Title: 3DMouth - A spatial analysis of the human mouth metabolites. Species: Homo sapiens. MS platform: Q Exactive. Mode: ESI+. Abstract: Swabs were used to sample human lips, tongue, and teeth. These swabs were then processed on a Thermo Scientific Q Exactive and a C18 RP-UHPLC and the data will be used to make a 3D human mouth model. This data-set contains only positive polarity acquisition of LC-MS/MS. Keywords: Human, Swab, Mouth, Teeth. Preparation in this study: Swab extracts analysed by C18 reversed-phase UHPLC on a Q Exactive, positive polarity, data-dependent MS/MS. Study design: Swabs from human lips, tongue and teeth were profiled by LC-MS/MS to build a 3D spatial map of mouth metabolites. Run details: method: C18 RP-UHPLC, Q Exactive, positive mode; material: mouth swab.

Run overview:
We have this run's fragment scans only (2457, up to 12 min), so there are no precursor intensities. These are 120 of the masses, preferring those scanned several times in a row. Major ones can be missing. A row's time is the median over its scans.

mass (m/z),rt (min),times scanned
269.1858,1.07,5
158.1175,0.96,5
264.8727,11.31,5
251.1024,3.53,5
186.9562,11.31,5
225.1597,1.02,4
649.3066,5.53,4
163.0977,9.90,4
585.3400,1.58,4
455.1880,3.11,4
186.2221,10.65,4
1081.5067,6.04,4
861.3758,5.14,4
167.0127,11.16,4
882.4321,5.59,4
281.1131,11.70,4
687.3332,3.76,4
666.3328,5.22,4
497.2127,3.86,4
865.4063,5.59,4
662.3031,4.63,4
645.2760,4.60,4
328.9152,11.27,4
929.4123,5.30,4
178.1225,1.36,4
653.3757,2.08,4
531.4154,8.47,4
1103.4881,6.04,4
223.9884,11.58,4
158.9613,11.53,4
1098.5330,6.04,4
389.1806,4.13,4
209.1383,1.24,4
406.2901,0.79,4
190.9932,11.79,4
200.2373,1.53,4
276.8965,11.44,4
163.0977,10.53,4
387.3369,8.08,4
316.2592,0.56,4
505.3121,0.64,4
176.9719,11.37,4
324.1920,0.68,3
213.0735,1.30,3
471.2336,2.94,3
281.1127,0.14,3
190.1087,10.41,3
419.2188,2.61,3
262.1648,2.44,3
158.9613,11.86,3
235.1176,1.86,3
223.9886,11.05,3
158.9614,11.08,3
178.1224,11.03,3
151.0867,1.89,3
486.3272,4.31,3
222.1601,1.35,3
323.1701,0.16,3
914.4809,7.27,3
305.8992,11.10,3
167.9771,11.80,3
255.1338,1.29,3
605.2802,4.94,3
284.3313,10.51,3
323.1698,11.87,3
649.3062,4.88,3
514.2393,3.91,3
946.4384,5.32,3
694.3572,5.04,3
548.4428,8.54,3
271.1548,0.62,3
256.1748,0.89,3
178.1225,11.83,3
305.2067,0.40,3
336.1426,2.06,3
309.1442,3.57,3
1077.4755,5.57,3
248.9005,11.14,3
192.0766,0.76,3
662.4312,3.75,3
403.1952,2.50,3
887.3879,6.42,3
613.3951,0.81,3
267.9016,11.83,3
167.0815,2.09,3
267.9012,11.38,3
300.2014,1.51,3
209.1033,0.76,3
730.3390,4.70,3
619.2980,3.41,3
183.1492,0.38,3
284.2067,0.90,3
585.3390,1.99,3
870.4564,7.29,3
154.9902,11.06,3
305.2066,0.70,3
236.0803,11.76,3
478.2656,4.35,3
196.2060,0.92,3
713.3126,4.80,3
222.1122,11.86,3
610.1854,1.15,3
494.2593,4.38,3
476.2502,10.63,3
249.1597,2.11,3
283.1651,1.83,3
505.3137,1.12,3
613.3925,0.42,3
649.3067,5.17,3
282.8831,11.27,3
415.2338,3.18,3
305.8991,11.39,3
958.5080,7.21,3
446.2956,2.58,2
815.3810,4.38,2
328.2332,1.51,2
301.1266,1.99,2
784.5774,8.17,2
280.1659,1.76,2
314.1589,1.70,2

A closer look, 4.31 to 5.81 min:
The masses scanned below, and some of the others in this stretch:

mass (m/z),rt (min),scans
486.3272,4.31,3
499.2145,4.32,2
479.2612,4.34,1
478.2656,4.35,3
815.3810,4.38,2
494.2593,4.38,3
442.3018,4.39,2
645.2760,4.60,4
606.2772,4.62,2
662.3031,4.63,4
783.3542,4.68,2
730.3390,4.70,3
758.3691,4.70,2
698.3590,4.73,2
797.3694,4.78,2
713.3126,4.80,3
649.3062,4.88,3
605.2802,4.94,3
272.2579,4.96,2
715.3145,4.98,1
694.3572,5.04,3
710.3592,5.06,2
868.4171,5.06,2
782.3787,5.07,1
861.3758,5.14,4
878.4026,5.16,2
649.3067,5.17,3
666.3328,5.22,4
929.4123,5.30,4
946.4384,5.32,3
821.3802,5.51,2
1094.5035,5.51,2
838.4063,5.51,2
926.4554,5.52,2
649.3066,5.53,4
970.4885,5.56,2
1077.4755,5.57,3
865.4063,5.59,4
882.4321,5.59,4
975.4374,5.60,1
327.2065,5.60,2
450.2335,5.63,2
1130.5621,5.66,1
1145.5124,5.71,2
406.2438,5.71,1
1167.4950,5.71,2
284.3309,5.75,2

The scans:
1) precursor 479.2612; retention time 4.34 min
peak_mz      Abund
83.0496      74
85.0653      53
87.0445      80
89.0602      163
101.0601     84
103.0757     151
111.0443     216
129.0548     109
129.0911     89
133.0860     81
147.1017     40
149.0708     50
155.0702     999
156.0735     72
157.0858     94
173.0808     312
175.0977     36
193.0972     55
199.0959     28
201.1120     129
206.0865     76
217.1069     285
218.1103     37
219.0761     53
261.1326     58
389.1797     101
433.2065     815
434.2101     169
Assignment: Low-mass fragments fit 89.0602 C4H9O2+, 87.0445 C4H7O2+.

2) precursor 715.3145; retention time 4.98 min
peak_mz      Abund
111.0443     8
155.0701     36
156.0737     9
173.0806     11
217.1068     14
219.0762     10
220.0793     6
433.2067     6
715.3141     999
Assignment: C32H52NaO16+; most likely C32H52O16 as [M+Na]+. No structure assigned. Confidence 0.90. Likely class: Carboxylic acids and derivatives. This ion alone may not settle the call.
Peak assignments: 715.3141 precursor; 173.0806 C8H13O4+; 111.0443 C6H7O2+

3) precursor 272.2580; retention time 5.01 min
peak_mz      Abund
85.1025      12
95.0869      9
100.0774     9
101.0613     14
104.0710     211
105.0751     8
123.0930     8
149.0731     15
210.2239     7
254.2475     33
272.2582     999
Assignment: [M+H]+ of C16H33NO2; probably 2-(Dodecyldimethylammonio)acetate, CCCCCCCCCCCC[N+](C)(C)CC(=O)[O-] or a near isomer. Confidence 0.76. Likely class: Carboxylic acids and derivatives.
Peak assignments: 272.2582 precursor; 254.2475 C16H32NO+ loss of H2O; 104.0710 C4H10NO2+; 101.0613 C5H9O2+; 100.0774 C5H10NO+; 95.0869 C7H11+; 85.1025 C6H13+

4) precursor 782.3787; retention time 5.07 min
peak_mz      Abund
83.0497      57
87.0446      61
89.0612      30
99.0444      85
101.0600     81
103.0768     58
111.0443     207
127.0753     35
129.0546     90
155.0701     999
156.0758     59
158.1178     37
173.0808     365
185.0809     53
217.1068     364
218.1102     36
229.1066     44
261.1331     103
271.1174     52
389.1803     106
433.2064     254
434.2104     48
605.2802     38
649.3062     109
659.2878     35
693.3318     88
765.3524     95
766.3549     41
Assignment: Low-mass fragments fit 103.0768 C5H11O2+, 87.0446 C4H7O2+.

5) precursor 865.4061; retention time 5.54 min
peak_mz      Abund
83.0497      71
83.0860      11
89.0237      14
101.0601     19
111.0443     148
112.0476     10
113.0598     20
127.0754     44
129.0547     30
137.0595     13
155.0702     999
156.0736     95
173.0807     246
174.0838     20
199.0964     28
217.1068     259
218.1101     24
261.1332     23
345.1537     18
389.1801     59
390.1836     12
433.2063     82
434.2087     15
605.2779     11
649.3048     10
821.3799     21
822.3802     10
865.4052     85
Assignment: Best ion formula, uncertain: C40H65O20+. Confidence 0.81.
Peak assignments: 865.4052 precursor; 433.2063 C20H33O10+; 389.1801 C18H29O9+; 217.1068 C10H17O5+; 173.0807 C8H13O4+; 127.0754 C7H11O2+; 111.0443 C6H7O2+; 83.0497 C5H7O+

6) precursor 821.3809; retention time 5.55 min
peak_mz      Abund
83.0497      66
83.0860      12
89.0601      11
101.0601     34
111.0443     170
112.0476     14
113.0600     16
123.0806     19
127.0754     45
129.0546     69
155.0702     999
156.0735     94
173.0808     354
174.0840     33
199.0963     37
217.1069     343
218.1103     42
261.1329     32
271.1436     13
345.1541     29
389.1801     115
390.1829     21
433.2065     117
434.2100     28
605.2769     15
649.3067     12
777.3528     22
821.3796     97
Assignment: Best ion formula, uncertain: C38H61O19+. Confidence 0.58.
Chance of each structure for C38H60O19 [M+H]+: 0.18 O=C1CCCCC(=O)OCCOCCOC(=O)CCCCC(=O)OCCOC(=O)CCCCC(=O)OCCOCCOC(=O)CCCCC(=O)OCCOCCO1 (in silico); 0.82 something else
Peak assignments: 821.3796 precursor; 433.2065 C20H33O10+; 389.1801 C18H29O9+; 217.1069 C10H17O5+; 173.0808 C8H13O4+; 129.0546 C6H9O3+; 127.0754 C7H11O2+; 111.0443 C6H7O2+; 83.0497 C5H7O+

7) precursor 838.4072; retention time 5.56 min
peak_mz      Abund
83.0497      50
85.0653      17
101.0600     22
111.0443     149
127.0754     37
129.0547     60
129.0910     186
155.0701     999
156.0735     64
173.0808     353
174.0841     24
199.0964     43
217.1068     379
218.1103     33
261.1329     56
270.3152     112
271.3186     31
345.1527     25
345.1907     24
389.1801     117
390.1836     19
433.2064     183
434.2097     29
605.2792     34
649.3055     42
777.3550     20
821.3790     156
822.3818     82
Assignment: C38H64NO19+; most likely C38H60O19 as [M+NH4]+. No structure assigned. Confidence 0.89.
Peak assignments: 822.3818 C37H60NO19+ loss of CH4; 821.3790 C38H61O19+ loss of NH3; 649.3055 C30H49O15+; 433.2064 C20H33O10+; 389.1801 C18H29O9+; 270.3152 C18H40N+; 261.1329 C12H21O6+; 217.1068 C10H17O5+; 199.0964 C10H15O4+; 173.0808 C8H13O4+; 129.0910 C7H13O2+; 129.0547 C6H9O3+; 111.0443 C6H7O2+; 83.0497 C5H7O+

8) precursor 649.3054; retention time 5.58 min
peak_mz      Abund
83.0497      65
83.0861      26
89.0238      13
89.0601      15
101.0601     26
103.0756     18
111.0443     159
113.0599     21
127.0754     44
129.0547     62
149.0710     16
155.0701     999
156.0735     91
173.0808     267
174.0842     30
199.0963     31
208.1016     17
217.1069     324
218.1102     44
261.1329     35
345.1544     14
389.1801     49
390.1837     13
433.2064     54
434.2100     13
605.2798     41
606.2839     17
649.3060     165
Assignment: Best ion formula, uncertain: C30H49O15+. Confidence 0.66.
Chance of each structure for C30H48O15 [M+H]+: 0.22 O=C1CCCCC(=O)OCCOCCOC(=O)CCCCC(=O)OCCOCCOC(=O)CCCCC(=O)OCCOCCO1 (in silico); 0.78 something else
Peak assignments: 649.3060 precursor; 605.2798 C28H45O14+ loss of C2H4O; 433.2064 C20H33O10+; 389.1801 C18H29O9+; 217.1069 C10H17O5+; 173.0808 C8H13O4+; 129.0547 C6H9O3+; 127.0754 C7H11O2+; 111.0443 C6H7O2+; 83.0497 C5H7O+

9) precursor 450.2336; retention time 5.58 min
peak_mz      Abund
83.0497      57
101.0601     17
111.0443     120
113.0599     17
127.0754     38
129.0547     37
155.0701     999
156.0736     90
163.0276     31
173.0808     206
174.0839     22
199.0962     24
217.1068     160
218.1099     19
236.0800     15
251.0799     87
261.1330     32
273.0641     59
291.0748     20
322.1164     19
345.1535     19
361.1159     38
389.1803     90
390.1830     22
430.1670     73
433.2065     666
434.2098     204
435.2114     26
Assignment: [M+NH4]+ of C20H32O10, probably 1,4,7,14,17,20-hexaoxacyclohexacosane-8,13,21,26-tetrone, O=C1CCCCC(=O)OCCOCCOC(=O)CCCCC(=O)OCCOCCO1. Confidence 0.73. Likely class: Carboxylic acids and derivatives.
Chance of each structure for C20H32O10 [M+NH4]+: 0.73 1,4,7,14,17,20-hexaoxacyclohexacosane-8,13,21,26-tetrone, O=C1CCCCC(=O)OCCOCCOC(=O)CCCCC(=O)OCCOCCO1; 0.27 something else
Peak assignments: 433.2065 C20H33O10+ loss of NH3; 389.1803 C18H29O9+ loss of C2H7NO; 217.1068 C10H17O5+; 173.0808 C8H13O4+; 111.0443 C6H7O2+; 83.0497 C5H7O+

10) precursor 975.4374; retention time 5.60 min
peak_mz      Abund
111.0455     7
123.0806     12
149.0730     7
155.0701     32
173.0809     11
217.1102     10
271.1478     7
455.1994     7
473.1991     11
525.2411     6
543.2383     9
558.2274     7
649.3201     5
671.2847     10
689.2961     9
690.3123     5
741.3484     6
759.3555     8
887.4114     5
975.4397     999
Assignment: Best ion formula, uncertain: C44H72NaO22+. This ion alone may not settle the call. Confidence 0.67.
Peak assignments: 975.4397 precursor; 759.3555 C29H59O22+; 741.3484 C31H58NaO18+; 689.2961 C30H50NaO16+; 671.2847 C30H48NaO15+; 543.2383 C24H40NaO12+; 173.0809 C8H13O4+; 123.0806 C8H11O+; 111.0455 C6H7O2+

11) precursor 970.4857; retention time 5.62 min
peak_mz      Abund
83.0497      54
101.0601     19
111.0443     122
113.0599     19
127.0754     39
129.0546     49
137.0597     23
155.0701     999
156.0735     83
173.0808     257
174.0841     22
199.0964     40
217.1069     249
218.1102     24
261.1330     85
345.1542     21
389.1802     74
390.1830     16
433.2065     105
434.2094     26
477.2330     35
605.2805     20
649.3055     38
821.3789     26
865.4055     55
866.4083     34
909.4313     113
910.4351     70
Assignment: Best ion formula, uncertain: C44H76NO22+. Confidence 0.70.
Peak assignments: 910.4351 C41H68NO21+ loss of C3H8O; 909.4313 C42H69O21+ loss of C2H7NO; 865.4055 C40H65O20+; 433.2065 C20H33O10+; 389.1802 C18H29O9+; 261.1330 C12H21O6+; 217.1069 C10H17O5+; 199.0964 C10H15O4+; 173.0808 C8H13O4+; 129.0546 C6H9O3+; 111.0443 C6H7O2+; 83.0497 C5H7O+

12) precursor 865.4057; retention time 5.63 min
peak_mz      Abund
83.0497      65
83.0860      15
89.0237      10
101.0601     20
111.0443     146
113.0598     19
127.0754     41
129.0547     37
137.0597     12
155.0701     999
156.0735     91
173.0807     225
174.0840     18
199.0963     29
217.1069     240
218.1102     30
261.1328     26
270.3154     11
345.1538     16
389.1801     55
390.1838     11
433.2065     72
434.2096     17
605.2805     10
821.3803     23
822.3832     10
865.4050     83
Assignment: Best ion formula, uncertain: C40H65O20+. Confidence 0.81.
Peak assignments: 865.4050 precursor; 433.2065 C20H33O10+; 389.1801 C18H29O9+; 217.1069 C10H17O5+; 173.0807 C8H13O4+; 127.0754 C7H11O2+; 111.0443 C6H7O2+; 83.0497 C5H7O+

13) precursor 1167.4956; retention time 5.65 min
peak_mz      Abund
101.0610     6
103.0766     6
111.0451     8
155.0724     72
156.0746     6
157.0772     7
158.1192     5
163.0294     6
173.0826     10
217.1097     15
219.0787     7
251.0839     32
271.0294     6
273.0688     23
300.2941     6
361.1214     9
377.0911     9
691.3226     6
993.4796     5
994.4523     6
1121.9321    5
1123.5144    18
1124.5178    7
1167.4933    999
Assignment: Mass differences fit CO2 to 1123.5144. Low-mass fragments fit 158.1192 C8H16NO2+, 103.0766 C5H11O2+, 101.0610 C5H9O2+.

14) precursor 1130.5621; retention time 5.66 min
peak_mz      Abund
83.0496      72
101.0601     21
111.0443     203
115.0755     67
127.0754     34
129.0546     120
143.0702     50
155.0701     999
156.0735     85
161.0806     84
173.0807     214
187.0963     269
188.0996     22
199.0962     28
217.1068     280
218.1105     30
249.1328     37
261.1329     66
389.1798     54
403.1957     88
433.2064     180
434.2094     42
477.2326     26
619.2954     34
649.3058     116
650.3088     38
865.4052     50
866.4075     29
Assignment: Best ion formula, uncertain: C51H88NO26+. Confidence 0.51.
Peak assignments: 865.4052 C40H65O20+; 649.3058 C30H49O15+; 433.2064 C20H33O10+; 403.1957 C19H31O9+; 389.1798 C18H29O9+; 261.1329 C12H21O6+; 217.1068 C10H17O5+; 187.0963 C9H15O4+; 173.0807 C8H13O4+; 161.0806 C7H13O4+; 143.0702 C7H11O3+; 129.0546 C6H9O3+; 115.0755 C6H11O2+; 111.0443 C6H7O2+; 83.0496 C5H7O+

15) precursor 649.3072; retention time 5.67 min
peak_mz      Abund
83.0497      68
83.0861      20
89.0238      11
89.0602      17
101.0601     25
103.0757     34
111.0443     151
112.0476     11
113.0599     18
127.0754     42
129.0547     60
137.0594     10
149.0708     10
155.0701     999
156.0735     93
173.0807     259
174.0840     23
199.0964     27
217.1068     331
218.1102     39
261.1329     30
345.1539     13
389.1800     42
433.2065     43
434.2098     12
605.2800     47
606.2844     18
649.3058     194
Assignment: Best ion formula, uncertain: C30H49O15+. Confidence 0.66.
Chance of each structure for C30H48O15 [M+H]+: 0.22 O=C1CCCCC(=O)OCCOCCOC(=O)CCCCC(=O)OCCOCCOC(=O)CCCCC(=O)OCCOCCO1 (in silico); 0.78 something else
Peak assignments: 649.3058 precursor; 605.2800 C28H45O14+ loss of C2H4O; 433.2065 C20H33O10+; 389.1800 C18H29O9+; 217.1068 C10H17O5+; 173.0807 C8H13O4+; 129.0547 C6H9O3+; 127.0754 C7H11O2+; 111.0443 C6H7O2+; 83.0497 C5H7O+

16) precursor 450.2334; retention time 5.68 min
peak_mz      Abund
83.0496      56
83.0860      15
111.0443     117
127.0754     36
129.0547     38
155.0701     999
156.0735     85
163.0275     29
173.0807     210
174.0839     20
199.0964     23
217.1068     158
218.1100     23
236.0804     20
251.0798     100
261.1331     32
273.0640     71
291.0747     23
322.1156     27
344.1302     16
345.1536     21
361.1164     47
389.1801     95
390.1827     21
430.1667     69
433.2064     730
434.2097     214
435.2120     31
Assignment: [M+NH4]+ of C20H32O10, probably 1,4,7,14,17,20-hexaoxacyclohexacosane-8,13,21,26-tetrone, O=C1CCCCC(=O)OCCOCCOC(=O)CCCCC(=O)OCCOCCO1. Confidence 0.73. Likely class: Carboxylic acids and derivatives.
Chance of each structure for C20H32O10 [M+NH4]+: 0.73 1,4,7,14,17,20-hexaoxacyclohexacosane-8,13,21,26-tetrone, O=C1CCCCC(=O)OCCOCCOC(=O)CCCCC(=O)OCCOCCO1; 0.27 something else
Peak assignments: 433.2064 C20H33O10+ loss of NH3; 389.1801 C18H29O9+ loss of C2H7NO; 217.1068 C10H17O5+; 173.0807 C8H13O4+; 111.0443 C6H7O2+; 83.0496 C5H7O+

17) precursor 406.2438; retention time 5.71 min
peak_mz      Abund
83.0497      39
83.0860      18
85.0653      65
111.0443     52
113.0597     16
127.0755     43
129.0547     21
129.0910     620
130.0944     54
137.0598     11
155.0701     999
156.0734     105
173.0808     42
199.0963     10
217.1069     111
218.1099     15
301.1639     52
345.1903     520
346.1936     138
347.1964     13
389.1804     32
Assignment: Ranked ion formulas (unconfirmed): C19H36NO8+, score 0.33.

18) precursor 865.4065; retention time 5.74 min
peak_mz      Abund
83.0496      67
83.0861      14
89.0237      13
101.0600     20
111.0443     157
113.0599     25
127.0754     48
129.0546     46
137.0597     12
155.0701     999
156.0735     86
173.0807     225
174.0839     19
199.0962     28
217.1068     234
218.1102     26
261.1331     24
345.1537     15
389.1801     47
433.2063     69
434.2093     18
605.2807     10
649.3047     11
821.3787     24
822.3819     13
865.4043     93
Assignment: Best ion formula, uncertain: C40H65O20+. Confidence 0.81.
Peak assignments: 865.4043 precursor; 433.2063 C20H33O10+; 389.1801 C18H29O9+; 217.1068 C10H17O5+; 173.0807 C8H13O4+; 129.0546 C6H9O3+; 127.0754 C7H11O2+; 111.0443 C6H7O2+; 83.0496 C5H7O+

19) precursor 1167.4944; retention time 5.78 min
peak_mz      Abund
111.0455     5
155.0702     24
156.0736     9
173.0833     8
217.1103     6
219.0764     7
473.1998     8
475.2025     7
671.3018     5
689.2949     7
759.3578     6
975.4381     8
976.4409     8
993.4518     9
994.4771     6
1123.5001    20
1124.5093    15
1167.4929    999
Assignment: Mass differences fit CO2 to 1123.5001. Low-mass fragments fit 111.0455 C6H7O2+.

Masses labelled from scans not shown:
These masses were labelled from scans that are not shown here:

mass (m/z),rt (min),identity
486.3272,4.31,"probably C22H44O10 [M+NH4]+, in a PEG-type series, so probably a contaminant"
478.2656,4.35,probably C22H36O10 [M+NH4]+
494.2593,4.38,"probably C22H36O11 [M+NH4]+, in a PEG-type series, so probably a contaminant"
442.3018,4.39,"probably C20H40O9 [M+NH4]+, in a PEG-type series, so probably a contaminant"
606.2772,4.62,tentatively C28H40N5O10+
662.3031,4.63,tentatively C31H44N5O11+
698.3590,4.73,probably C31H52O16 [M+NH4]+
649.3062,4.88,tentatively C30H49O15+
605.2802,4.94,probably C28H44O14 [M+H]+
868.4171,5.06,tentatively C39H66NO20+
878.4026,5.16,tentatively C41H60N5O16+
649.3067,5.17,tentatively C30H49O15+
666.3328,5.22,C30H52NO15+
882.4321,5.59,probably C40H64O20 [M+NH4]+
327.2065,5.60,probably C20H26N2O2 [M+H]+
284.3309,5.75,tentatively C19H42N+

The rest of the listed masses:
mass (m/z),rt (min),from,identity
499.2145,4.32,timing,"probably [M+Na]+ of the molecule that gives 494.2593 (C22H36O11), in a PEG-type series, so probably a contaminant"
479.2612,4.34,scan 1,no label
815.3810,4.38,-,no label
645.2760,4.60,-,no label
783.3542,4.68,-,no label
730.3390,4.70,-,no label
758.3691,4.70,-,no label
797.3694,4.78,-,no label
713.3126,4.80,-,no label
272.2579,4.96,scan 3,"likely 2-(Dodecyldimethylammonio)acetate or an isomer, C16H33NO2 [M+H]+, usually a lab contaminant"
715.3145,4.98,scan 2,probably C32H52O16 [M+Na]+
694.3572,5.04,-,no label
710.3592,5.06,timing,probably [M+NH4]+ of the molecule that gives 715.3145 (C32H52O16)
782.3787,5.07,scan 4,no label
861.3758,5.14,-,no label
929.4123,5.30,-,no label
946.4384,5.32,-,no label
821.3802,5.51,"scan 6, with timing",probably [M+H]+ of the molecule that gives 838.4063 (C38H60O19)
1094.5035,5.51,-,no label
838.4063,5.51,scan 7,probably C38H60O19 [M+NH4]+
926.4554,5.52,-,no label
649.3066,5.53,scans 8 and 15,tentatively C30H49O15+
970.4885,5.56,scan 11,tentatively C44H76NO22+
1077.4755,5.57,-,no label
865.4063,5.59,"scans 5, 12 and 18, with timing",probably [M+H]+ of the molecule that gives 882.4321 (C40H64O20)
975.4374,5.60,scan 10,tentatively C44H72NaO22+
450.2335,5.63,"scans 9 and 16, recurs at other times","likely 1,4,7,14,17,20-hexaoxacyclohexacosane-8,13,21,26-tetrone, C20H32O10 [M+NH4]+, usually a lab contaminant (perhaps background, or a peak's tail)"
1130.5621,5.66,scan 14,tentatively C51H88NO26+
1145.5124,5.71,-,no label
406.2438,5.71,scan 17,no label
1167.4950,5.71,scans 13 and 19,no label

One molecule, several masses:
- At 4.38 min, 2 masses probably come from one molecule, C22H36O11, in a PEG-type series, so probably a contaminant: 494.2593 [M+NH4]+ and 499.2145 [M+Na]+.
- At 4.98 min, 2 masses probably come from one molecule, C32H52O16: 715.3145 [M+Na]+ and 710.3592 [M+NH4]+.
- At 5.51 min, 2 masses probably come from one molecule, C38H60O19: 838.4063 [M+NH4]+ and 821.3802 [M+H]+.
- At 5.59 min, 2 masses probably come from one molecule, C40H64O20: 882.4321 [M+NH4]+ and 865.4063 [M+H]+.